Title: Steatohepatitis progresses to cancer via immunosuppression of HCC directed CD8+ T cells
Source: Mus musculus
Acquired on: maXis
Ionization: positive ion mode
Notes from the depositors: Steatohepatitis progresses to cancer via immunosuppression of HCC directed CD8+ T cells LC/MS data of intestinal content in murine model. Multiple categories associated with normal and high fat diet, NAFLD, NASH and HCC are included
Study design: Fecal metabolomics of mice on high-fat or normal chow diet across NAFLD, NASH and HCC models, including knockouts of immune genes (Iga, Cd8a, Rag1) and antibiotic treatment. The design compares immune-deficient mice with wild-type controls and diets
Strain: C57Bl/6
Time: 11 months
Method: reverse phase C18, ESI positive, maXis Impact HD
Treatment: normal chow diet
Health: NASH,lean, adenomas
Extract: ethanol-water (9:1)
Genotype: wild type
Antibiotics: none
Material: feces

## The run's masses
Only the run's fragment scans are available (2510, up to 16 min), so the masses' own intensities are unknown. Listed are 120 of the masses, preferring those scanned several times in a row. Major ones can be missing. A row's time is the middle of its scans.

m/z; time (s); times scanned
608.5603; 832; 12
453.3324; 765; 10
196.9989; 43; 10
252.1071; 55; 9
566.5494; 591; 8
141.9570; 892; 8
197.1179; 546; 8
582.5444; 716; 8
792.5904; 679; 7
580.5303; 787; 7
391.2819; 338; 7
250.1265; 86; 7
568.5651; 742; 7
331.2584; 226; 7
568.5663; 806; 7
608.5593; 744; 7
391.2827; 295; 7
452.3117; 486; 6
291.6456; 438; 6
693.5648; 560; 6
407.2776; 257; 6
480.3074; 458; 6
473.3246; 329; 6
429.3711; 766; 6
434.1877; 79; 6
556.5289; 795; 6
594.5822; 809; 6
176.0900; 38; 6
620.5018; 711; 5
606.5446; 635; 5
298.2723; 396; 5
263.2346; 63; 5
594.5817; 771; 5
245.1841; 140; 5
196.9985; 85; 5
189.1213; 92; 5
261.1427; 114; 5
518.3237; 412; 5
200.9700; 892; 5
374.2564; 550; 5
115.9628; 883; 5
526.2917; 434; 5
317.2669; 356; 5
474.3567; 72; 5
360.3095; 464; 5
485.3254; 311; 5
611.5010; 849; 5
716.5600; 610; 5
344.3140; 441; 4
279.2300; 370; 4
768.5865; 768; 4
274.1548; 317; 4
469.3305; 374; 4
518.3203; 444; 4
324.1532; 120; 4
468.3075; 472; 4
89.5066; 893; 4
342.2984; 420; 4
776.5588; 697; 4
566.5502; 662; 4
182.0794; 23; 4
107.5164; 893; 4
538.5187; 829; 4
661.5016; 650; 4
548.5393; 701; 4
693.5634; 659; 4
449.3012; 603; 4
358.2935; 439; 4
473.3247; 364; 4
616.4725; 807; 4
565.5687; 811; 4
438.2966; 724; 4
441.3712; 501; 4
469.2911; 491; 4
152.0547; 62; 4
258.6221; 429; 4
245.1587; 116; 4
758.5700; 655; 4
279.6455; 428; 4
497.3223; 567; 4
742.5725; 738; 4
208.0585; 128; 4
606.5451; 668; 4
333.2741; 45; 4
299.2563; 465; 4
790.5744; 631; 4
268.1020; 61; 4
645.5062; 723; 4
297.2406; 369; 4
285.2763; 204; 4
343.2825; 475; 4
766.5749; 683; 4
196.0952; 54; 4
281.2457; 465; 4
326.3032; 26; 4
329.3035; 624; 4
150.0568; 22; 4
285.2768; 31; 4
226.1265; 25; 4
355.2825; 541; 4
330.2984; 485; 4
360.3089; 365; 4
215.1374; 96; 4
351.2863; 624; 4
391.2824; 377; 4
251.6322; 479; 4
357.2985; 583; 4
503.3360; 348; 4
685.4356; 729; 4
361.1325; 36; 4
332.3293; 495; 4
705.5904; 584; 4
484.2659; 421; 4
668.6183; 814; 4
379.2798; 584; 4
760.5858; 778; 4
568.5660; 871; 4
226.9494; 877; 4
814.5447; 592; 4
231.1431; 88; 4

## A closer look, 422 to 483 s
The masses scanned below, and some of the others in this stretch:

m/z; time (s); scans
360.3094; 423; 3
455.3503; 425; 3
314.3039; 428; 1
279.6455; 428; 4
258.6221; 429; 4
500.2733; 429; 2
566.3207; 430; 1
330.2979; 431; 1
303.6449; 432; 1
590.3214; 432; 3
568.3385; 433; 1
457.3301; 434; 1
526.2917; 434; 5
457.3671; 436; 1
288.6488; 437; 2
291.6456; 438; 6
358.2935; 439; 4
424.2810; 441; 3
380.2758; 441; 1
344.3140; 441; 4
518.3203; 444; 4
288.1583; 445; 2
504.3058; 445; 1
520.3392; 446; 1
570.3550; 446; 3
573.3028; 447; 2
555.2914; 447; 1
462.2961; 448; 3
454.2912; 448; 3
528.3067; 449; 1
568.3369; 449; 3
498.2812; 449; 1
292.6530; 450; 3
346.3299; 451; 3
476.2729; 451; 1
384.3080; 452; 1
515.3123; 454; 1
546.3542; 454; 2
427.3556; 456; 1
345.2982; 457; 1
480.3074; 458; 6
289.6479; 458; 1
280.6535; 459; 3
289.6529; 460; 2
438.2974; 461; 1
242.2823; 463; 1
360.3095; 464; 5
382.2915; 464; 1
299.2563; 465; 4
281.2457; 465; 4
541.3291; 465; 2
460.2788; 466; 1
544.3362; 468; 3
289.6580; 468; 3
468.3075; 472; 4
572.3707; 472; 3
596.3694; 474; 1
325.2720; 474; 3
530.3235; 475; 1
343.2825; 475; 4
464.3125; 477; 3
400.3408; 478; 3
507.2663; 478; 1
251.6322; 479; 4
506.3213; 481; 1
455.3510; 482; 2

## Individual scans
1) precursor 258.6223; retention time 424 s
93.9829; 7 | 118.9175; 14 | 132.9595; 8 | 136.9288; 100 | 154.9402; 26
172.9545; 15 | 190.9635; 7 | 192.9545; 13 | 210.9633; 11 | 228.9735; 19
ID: Reads as inorganic or metal-containing ion.

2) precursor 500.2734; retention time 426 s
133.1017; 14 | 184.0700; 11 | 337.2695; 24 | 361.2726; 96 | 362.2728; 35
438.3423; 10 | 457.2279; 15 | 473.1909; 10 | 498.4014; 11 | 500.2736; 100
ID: Tentatively the lipid LPE 18:2 (C23H44NO7P, [M+Na]+). This scan alone may not settle the call.
Annotated peaks:
  500.2736 C23H44NNaO7P+ (precursor)
  457.2279 C21H39NaO7P+ loss of C2H5N

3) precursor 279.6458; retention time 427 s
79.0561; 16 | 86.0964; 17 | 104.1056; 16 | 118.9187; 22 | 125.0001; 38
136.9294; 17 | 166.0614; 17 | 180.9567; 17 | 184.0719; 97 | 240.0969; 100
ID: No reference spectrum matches. No formula scored well.

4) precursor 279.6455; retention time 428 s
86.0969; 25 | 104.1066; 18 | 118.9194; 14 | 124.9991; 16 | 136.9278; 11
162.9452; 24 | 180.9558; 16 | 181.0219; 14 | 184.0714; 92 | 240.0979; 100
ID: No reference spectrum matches. No formula scored well.

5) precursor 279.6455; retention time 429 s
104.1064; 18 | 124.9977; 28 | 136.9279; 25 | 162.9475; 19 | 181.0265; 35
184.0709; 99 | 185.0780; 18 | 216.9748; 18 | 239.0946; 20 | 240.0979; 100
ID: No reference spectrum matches. No formula scored well.

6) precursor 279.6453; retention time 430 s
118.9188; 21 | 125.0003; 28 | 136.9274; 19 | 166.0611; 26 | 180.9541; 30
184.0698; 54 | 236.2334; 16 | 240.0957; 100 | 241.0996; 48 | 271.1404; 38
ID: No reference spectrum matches. No formula scored well.

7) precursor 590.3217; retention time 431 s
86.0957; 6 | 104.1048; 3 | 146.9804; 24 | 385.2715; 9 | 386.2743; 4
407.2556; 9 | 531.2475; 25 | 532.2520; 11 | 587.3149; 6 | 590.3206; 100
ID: Tentatively the lipid LPC 22:6 (C30H50NO7P, [M+Na]+).
Annotated peaks:
  590.3206 C30H50NNaO7P+ (precursor)
  531.2475 C27H41NaO7P+ loss of C3H9N
  146.9804 C2H5NaO4P+
  104.1048 C5H14NO+
  86.0957 C5H12N+

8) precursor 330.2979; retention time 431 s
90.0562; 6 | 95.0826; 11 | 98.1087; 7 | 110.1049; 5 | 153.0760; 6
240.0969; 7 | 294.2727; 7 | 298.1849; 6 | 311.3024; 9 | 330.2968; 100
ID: Tentative composition C19H40NO3+. This scan alone may not settle the call.

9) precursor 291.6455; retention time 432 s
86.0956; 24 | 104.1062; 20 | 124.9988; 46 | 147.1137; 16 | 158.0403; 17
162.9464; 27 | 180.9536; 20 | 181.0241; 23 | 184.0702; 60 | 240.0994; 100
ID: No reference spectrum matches. No formula scored well. Low-mass fragments fit 86.0956 C5H12N+. Possible markers: 86.0956 (leucine or isoleucine immonium).

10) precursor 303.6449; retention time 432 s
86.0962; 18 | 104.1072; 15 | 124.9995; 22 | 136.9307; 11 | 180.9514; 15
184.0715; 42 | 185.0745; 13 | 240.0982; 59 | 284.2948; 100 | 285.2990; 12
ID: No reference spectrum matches. No formula scored well. Low-mass fragments fit 86.0962 C5H12N+.

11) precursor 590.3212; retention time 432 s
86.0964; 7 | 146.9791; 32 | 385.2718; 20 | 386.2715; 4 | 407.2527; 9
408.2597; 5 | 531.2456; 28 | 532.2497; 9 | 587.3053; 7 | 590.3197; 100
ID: Ion formula C30H50NNaO7P+; adduct and structure open. Class: Glycerophospholipids.
Annotated peaks:
  590.3197 C30H50NNaO7P+ (precursor)
  531.2456 C27H41NaO7P+ loss of C3H9N
  86.0964 C5H12N+

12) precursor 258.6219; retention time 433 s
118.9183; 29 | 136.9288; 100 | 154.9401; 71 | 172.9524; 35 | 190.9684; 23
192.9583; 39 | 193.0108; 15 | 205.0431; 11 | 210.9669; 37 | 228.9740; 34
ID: Reads as inorganic or metal-containing ion.

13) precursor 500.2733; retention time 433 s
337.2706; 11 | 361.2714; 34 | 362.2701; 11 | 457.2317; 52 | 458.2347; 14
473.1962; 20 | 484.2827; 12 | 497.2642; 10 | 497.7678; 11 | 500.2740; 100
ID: C23H44NNaO7P+; most likely C23H44NO7P as [M+Na]+. No structure assigned. Class: Glycerophospholipids.
Annotated peaks:
  500.2740 C23H44NNaO7P+ (precursor)
  457.2317 C21H39NaO7P+ loss of C2H5N

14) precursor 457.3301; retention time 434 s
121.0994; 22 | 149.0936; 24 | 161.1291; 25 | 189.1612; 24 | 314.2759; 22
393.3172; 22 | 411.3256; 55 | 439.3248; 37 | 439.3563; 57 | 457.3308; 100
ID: Ion formula C29H45O4+; adduct and structure open. This scan alone may not settle the call.
Annotated peaks:
  457.3308 C29H45O4+ (precursor)
  411.3256 C28H43O2+ loss of CH2O2
  189.1612 C14H21+
  149.0936 C10H13O+
  121.0994 C9H13+

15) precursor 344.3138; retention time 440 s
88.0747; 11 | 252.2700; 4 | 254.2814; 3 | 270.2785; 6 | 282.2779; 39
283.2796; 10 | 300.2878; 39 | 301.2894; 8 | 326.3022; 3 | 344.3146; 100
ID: C20H42NO3+; most likely C20H41NO3 as [M+H]+. No structure assigned.
Possible structures for C20H41NO3 [M+H]+ (probability):
  4-(hydroxymethyl)-2-methyl-6-tetradecyl-1,3-oxazinan-5-ol, CCCCCCCCCCCCCCC1OC(C)NC(CO)C1O (10%)
  other (90%)
Annotated peaks:
  344.3146 C20H42NO3+ (precursor)
  326.3022 C20H40NO2+ loss of H2O
  300.2878 C18H38NO2+ loss of C2H4O
  282.2779 C18H36NO+ loss of C2H6O2
  270.2785 C17H36NO+ loss of C3H6O2
  254.2814 C17H36N+ loss of C3H6O3
  88.0747 C4H10NO+

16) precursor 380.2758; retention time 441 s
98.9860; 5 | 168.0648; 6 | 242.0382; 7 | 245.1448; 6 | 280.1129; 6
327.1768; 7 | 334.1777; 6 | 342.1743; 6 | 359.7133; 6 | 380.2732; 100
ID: Ion formula C20H39NNaO4+; adduct and structure open. This ion alone may not settle the call.

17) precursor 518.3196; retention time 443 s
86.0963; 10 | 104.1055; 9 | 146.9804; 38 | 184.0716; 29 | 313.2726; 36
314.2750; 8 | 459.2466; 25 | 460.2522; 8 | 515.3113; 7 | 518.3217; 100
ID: Tentatively the lipid LPC 16:0 (C24H50NO7P, [M+Na]+).
Annotated peaks:
  459.2466 C21H41NaO7P+ loss of C3H9N
  313.2726 C19H37O3+
  146.9804 C2H5NaO4P+
  104.1055 C5H14NO+
  86.0963 C5H12N+

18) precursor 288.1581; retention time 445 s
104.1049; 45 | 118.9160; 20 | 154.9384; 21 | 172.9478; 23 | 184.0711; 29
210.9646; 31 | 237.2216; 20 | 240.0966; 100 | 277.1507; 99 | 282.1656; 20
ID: Tentative composition C17H22NO3+. Some main peaks are unassigned, so the spectrum may be mixed.

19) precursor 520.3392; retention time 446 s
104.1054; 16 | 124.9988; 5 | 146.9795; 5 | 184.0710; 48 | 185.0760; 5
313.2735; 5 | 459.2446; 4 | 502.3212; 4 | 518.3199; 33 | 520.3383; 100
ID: Tentatively the lipid LPC 18:2 (C26H50NO7P, [M+H]+).
Annotated peaks:
  520.3383 C26H51NO7P+ (precursor)
  502.3212 C26H49NO6P+ loss of H2O
  313.2735 C19H37O3+
  184.0710 C5H15NO4P+
  124.9988 C2H6O4P+
  104.1054 C5H14NO+

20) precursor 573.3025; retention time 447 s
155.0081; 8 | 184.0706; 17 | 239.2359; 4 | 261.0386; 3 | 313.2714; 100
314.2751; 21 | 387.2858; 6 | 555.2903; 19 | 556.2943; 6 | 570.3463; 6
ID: Probably LPI 16:0, C25H49O12P, as [M+H]+.
Annotated peaks:
  555.2903 C25H48O11P+ loss of H2O
  313.2714 C19H37O3+
  239.2359 C16H31O+
  155.0081 C3H8O5P+

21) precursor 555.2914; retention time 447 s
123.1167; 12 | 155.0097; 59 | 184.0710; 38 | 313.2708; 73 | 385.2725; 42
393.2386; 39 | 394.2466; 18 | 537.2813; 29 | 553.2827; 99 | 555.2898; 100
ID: Comes out with scan 20, and the two masses fit one molecule, C25H49O12P, as [M+H]+ there and [M+H-H2O]+ here. From this scan alone: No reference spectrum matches. No formula scored well. Neutral losses: H2O to 537.2813, C6H10O5 to 393.2386. Low-mass fragments fit 123.1167 C9H15+.

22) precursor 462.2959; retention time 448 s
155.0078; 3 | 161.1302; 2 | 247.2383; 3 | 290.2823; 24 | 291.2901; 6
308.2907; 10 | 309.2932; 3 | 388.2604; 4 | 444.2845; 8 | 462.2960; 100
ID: Probably LPE O-18:3, C23H44NO6P, as [M+H]+.
Annotated peaks:
  462.2960 C23H45NO6P+ (precursor)
  444.2845 C23H43NO5P+ loss of H2O
  388.2604 C20H39NO4P+ loss of C3H6O2
  308.2907 C20H38NO+ loss of C3H7O5P
  290.2823 C20H36N+ loss of C3H9O6P
  247.2383 C18H31+
  161.1302 C12H17+
  155.0078 C3H8O5P+

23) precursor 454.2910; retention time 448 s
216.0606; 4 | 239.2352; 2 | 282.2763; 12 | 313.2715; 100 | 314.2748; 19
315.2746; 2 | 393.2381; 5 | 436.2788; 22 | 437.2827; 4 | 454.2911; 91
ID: lysophosphatidylethanolamine; LPE 16:0; C21H44NO7P; [M+H]+.
Annotated peaks:
  454.2911 C21H45NO7P+ (precursor)
  436.2788 C21H43NO6P+ loss of H2O
  393.2381 C19H38O6P+ loss of C2H7NO
  313.2715 C19H37O3+ loss of C2H8NO4P
  282.2763 C18H36NO+ loss of C3H9O6P
  216.0606 C5H15NO6P+

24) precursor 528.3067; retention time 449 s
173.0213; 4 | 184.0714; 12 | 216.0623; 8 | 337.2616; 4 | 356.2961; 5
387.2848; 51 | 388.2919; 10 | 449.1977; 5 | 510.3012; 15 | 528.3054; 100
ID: Tentative composition C27H47NO7P+. Class: Glycerophospholipids.
Annotated peaks:
  528.3054 C27H47NO7P+ (precursor)
  388.2919 C21H43NO3P+ loss of C6H4O4
  387.2848 C25H39O3+ loss of C2H8NO4P
  184.0714 C5H15NO4P+

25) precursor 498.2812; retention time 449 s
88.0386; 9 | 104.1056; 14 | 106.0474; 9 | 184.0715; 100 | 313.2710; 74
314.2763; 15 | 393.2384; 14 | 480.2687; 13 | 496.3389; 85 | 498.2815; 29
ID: Tentatively the lipid LPS 16:0 (C22H44NO9P, [M+H]+).
Annotated peaks:
  498.2815 C22H45NO9P+ (precursor)
  480.2687 C22H43NO8P+ loss of H2O
  393.2384 C19H38O6P+ loss of C3H7NO3
  313.2710 C19H37O3+ loss of C3H8NO6P
  184.0715 C5H15NO4P+
  106.0474 C3H8NO3+
  104.1056 C5H14NO+
  88.0386 C3H6NO2+

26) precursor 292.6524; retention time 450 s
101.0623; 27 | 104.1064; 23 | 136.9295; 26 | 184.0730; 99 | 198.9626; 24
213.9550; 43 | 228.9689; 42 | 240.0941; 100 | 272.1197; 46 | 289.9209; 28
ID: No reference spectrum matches. No formula scored well.

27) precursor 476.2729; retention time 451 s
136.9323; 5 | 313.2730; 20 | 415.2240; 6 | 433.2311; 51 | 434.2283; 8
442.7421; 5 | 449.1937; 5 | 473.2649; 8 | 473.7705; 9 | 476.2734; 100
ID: Elutes with scan 23, and the two masses fit one molecule, C21H44NO7P, as [M+H]+ there and [M+Na]+ here. Probably LPE 16:0, C21H44NO7P, as [M+Na]+.
Annotated peaks:
  476.2734 C21H44NNaO7P+ (precursor)
  434.2283 C18H38NNaO7P+ loss of C3H6
  433.2311 C19H39NaO7P+ loss of C2H5N
  313.2730 C19H37O3+ loss of C2H7NNaO4P

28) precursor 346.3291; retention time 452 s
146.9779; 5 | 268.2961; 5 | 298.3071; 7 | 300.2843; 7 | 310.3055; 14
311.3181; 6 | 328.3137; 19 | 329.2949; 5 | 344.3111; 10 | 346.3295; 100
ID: Tentative composition C20H44NO3+.

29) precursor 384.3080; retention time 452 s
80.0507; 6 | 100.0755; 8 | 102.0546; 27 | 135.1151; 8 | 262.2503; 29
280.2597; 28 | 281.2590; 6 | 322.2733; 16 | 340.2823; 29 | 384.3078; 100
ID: Tentative composition C22H42NO4+. This scan alone may not settle the call.
Annotated peaks:
  384.3078 C22H42NO4+ (precursor)
  340.2823 C20H38NO3+ loss of C2H4O
  322.2733 C20H36NO2+ loss of C2H6O2
  280.2597 C18H34NO+ loss of C4H8O3
  262.2503 C18H32N+ loss of C4H10O4
  135.1151 C10H15+
  102.0546 C4H8NO2+
  100.0755 C5H10NO+

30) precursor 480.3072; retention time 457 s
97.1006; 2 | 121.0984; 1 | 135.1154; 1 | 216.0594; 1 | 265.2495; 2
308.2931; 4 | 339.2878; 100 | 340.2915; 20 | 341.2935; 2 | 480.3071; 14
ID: lysophosphatidylethanolamine; LPE 18:1; C23H46NO7P; [M+H]+.
Annotated peaks:
  480.3071 C23H47NO7P+ (precursor)
  339.2878 C21H39O3+ loss of C2H8NO4P
  308.2931 C20H38NO+ loss of C3H9O6P

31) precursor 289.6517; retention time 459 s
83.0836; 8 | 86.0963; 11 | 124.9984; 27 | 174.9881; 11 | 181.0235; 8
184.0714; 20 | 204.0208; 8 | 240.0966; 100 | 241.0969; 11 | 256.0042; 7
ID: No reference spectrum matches. No formula scored well. Low-mass fragments fit 86.0963 C5H12N+, 83.0836 C6H11+.

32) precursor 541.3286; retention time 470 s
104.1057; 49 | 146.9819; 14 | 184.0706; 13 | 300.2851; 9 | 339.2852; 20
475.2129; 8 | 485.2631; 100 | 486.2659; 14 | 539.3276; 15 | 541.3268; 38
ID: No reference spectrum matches. No formula scored well. Neutral losses: C4H8 to 485.2631. Low-mass fragments fit 104.1057 C5H14NO+. Possible markers: 104.1057 (choline).

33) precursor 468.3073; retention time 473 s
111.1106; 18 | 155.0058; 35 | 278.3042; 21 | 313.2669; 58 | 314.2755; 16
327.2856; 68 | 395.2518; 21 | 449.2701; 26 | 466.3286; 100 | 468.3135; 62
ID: Fragments are those of a lysophosphatidylethanolamine. Mass fits LPE 17:0, C22H46NO7P, as [M+H]+. The spectrum gives chain length, not branching or attachment site.
Annotated peaks:
  395.2518 C19H40O6P+ loss of C3H7NO
  327.2856 C20H39O3+ loss of C2H8NO4P

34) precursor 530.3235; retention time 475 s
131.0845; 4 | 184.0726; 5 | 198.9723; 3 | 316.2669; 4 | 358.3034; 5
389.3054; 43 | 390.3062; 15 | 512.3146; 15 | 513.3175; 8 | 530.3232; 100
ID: Tentative composition C27H49NO7P+. Class: Glycerophospholipids.
Annotated peaks:
  530.3232 C27H49NO7P+ (precursor)
  389.3054 C25H41O3+ loss of C2H8NO4P
  131.0845 C10H11+

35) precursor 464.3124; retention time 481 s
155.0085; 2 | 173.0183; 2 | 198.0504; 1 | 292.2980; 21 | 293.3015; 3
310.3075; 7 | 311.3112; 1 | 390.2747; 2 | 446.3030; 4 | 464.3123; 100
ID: C23H47NO6P+; most likely C23H46NO6P as [M+H]+. No structure assigned. Class: Glycerophospholipids.
Possible structures for C23H46NO6P [M+H]+ (probability):
  CCCCCC=CCC=CCCCCCCCCNCCOP(=O)(O)OCC(O)CO (in silico) (14%)
  other (86%)
Annotated peaks:
  464.3123 C23H47NO6P+ (precursor)
  446.3030 C23H45NO5P+ loss of H2O
  390.2747 C20H41NO4P+ loss of C3H6O2
  310.3075 C20H40NO+ loss of C3H7O5P
  292.2980 C20H38N+ loss of C3H9O6P
  198.0504 C5H13NO5P+
  173.0183 C3H10O6P+
  155.0085 C3H8O5P+

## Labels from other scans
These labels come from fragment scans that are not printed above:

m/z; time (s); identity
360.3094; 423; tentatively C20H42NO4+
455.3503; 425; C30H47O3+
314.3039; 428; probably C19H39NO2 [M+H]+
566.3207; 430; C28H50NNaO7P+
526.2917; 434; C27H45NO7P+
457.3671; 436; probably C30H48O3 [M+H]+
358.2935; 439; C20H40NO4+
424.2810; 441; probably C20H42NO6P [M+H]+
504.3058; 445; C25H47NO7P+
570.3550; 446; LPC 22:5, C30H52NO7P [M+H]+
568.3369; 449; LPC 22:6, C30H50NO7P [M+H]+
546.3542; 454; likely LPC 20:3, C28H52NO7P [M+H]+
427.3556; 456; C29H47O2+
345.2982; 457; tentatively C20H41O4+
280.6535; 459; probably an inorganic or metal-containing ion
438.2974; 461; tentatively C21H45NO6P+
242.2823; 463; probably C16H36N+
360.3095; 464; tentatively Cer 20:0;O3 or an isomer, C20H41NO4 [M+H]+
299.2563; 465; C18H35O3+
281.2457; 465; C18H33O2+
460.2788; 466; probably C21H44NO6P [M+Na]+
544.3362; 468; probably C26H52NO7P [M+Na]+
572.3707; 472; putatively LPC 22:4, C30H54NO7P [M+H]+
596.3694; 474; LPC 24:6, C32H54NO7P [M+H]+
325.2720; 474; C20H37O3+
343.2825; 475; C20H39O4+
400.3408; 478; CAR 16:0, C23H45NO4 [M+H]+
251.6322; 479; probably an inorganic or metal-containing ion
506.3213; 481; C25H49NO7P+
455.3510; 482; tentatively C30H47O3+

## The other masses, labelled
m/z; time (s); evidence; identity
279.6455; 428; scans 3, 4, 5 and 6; unknown
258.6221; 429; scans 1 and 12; probably an inorganic or metal-containing ion
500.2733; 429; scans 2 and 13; tentatively LPE 18:2, C23H44NO7P [M+Na]+
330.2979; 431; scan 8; tentatively C19H40NO3+
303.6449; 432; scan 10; unknown
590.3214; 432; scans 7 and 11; tentatively LPC 22:6, C30H50NO7P [M+Na]+
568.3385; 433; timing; probably [M+H]+ of the molecule that gives 590.3214 (tentatively LPC 22:6)
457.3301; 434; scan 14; probably C29H45O4+
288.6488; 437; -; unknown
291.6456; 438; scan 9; unknown
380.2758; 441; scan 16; probably C20H39NNaO4+
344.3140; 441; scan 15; probably C20H41NO3 [M+H]+
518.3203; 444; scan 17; tentatively LPC 16:0, C24H50NO7P [M+Na]+
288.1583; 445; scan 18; tentatively C17H22NO3+ (the spectrum may be mixed)
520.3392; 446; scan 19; tentatively LPC 18:2, C26H50NO7P [M+H]+
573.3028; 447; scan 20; likely LPI 16:0, C25H49O12P [M+H]+
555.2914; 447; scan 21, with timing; probably [M+H-H2O]+ of the molecule that gives 573.3028 (likely LPI 16:0)
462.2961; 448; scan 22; likely LPE O-18:3, C23H44NO6P [M+H]+
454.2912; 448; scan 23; LPE 16:0, C21H44NO7P [M+H]+
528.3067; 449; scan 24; tentatively C27H47NO7P+
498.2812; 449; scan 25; tentatively LPS 16:0, C22H44NO9P [M+H]+
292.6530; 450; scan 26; unknown
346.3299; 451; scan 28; tentatively C20H44NO3+
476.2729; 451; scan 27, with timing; probably [M+Na]+ of the molecule that gives 454.2912 (LPE 16:0)
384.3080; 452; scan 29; tentatively C22H42NO4+
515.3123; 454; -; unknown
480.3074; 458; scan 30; LPE 18:1, C23H46NO7P [M+H]+
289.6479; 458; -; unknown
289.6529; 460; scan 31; unknown
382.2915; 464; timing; probably [M+Na]+ of the molecule that gives 360.3095 (tentatively Cer 20:0;O3 or an isomer)
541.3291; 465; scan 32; unknown
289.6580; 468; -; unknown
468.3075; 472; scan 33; LPE 17:0, C22H46NO7P [M+H]+
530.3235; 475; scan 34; tentatively C27H49NO7P+
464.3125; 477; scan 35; probably C23H46NO6P [M+H]+
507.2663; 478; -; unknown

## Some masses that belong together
- At 432 s, 2 masses probably come from one molecule, tentatively LPC 22:6 (C30H50NO7P): 590.3214 [M+Na]+ and 568.3385 [M+H]+.
- At 447 s, 2 masses probably come from one molecule, likely LPI 16:0 (C25H49O12P): 573.3028 [M+H]+ and 555.2914 [M+H-H2O]+.
- At 448 s, 2 masses probably come from one molecule, LPE 16:0 (C21H44NO7P): 454.2912 [M+H]+ and 476.2729 [M+Na]+.
- At 464 s, 2 masses probably come from one molecule, tentatively Cer 20:0;O3 or an isomer (C20H41NO4): 360.3095 [M+H]+ and 382.2915 [M+Na]+.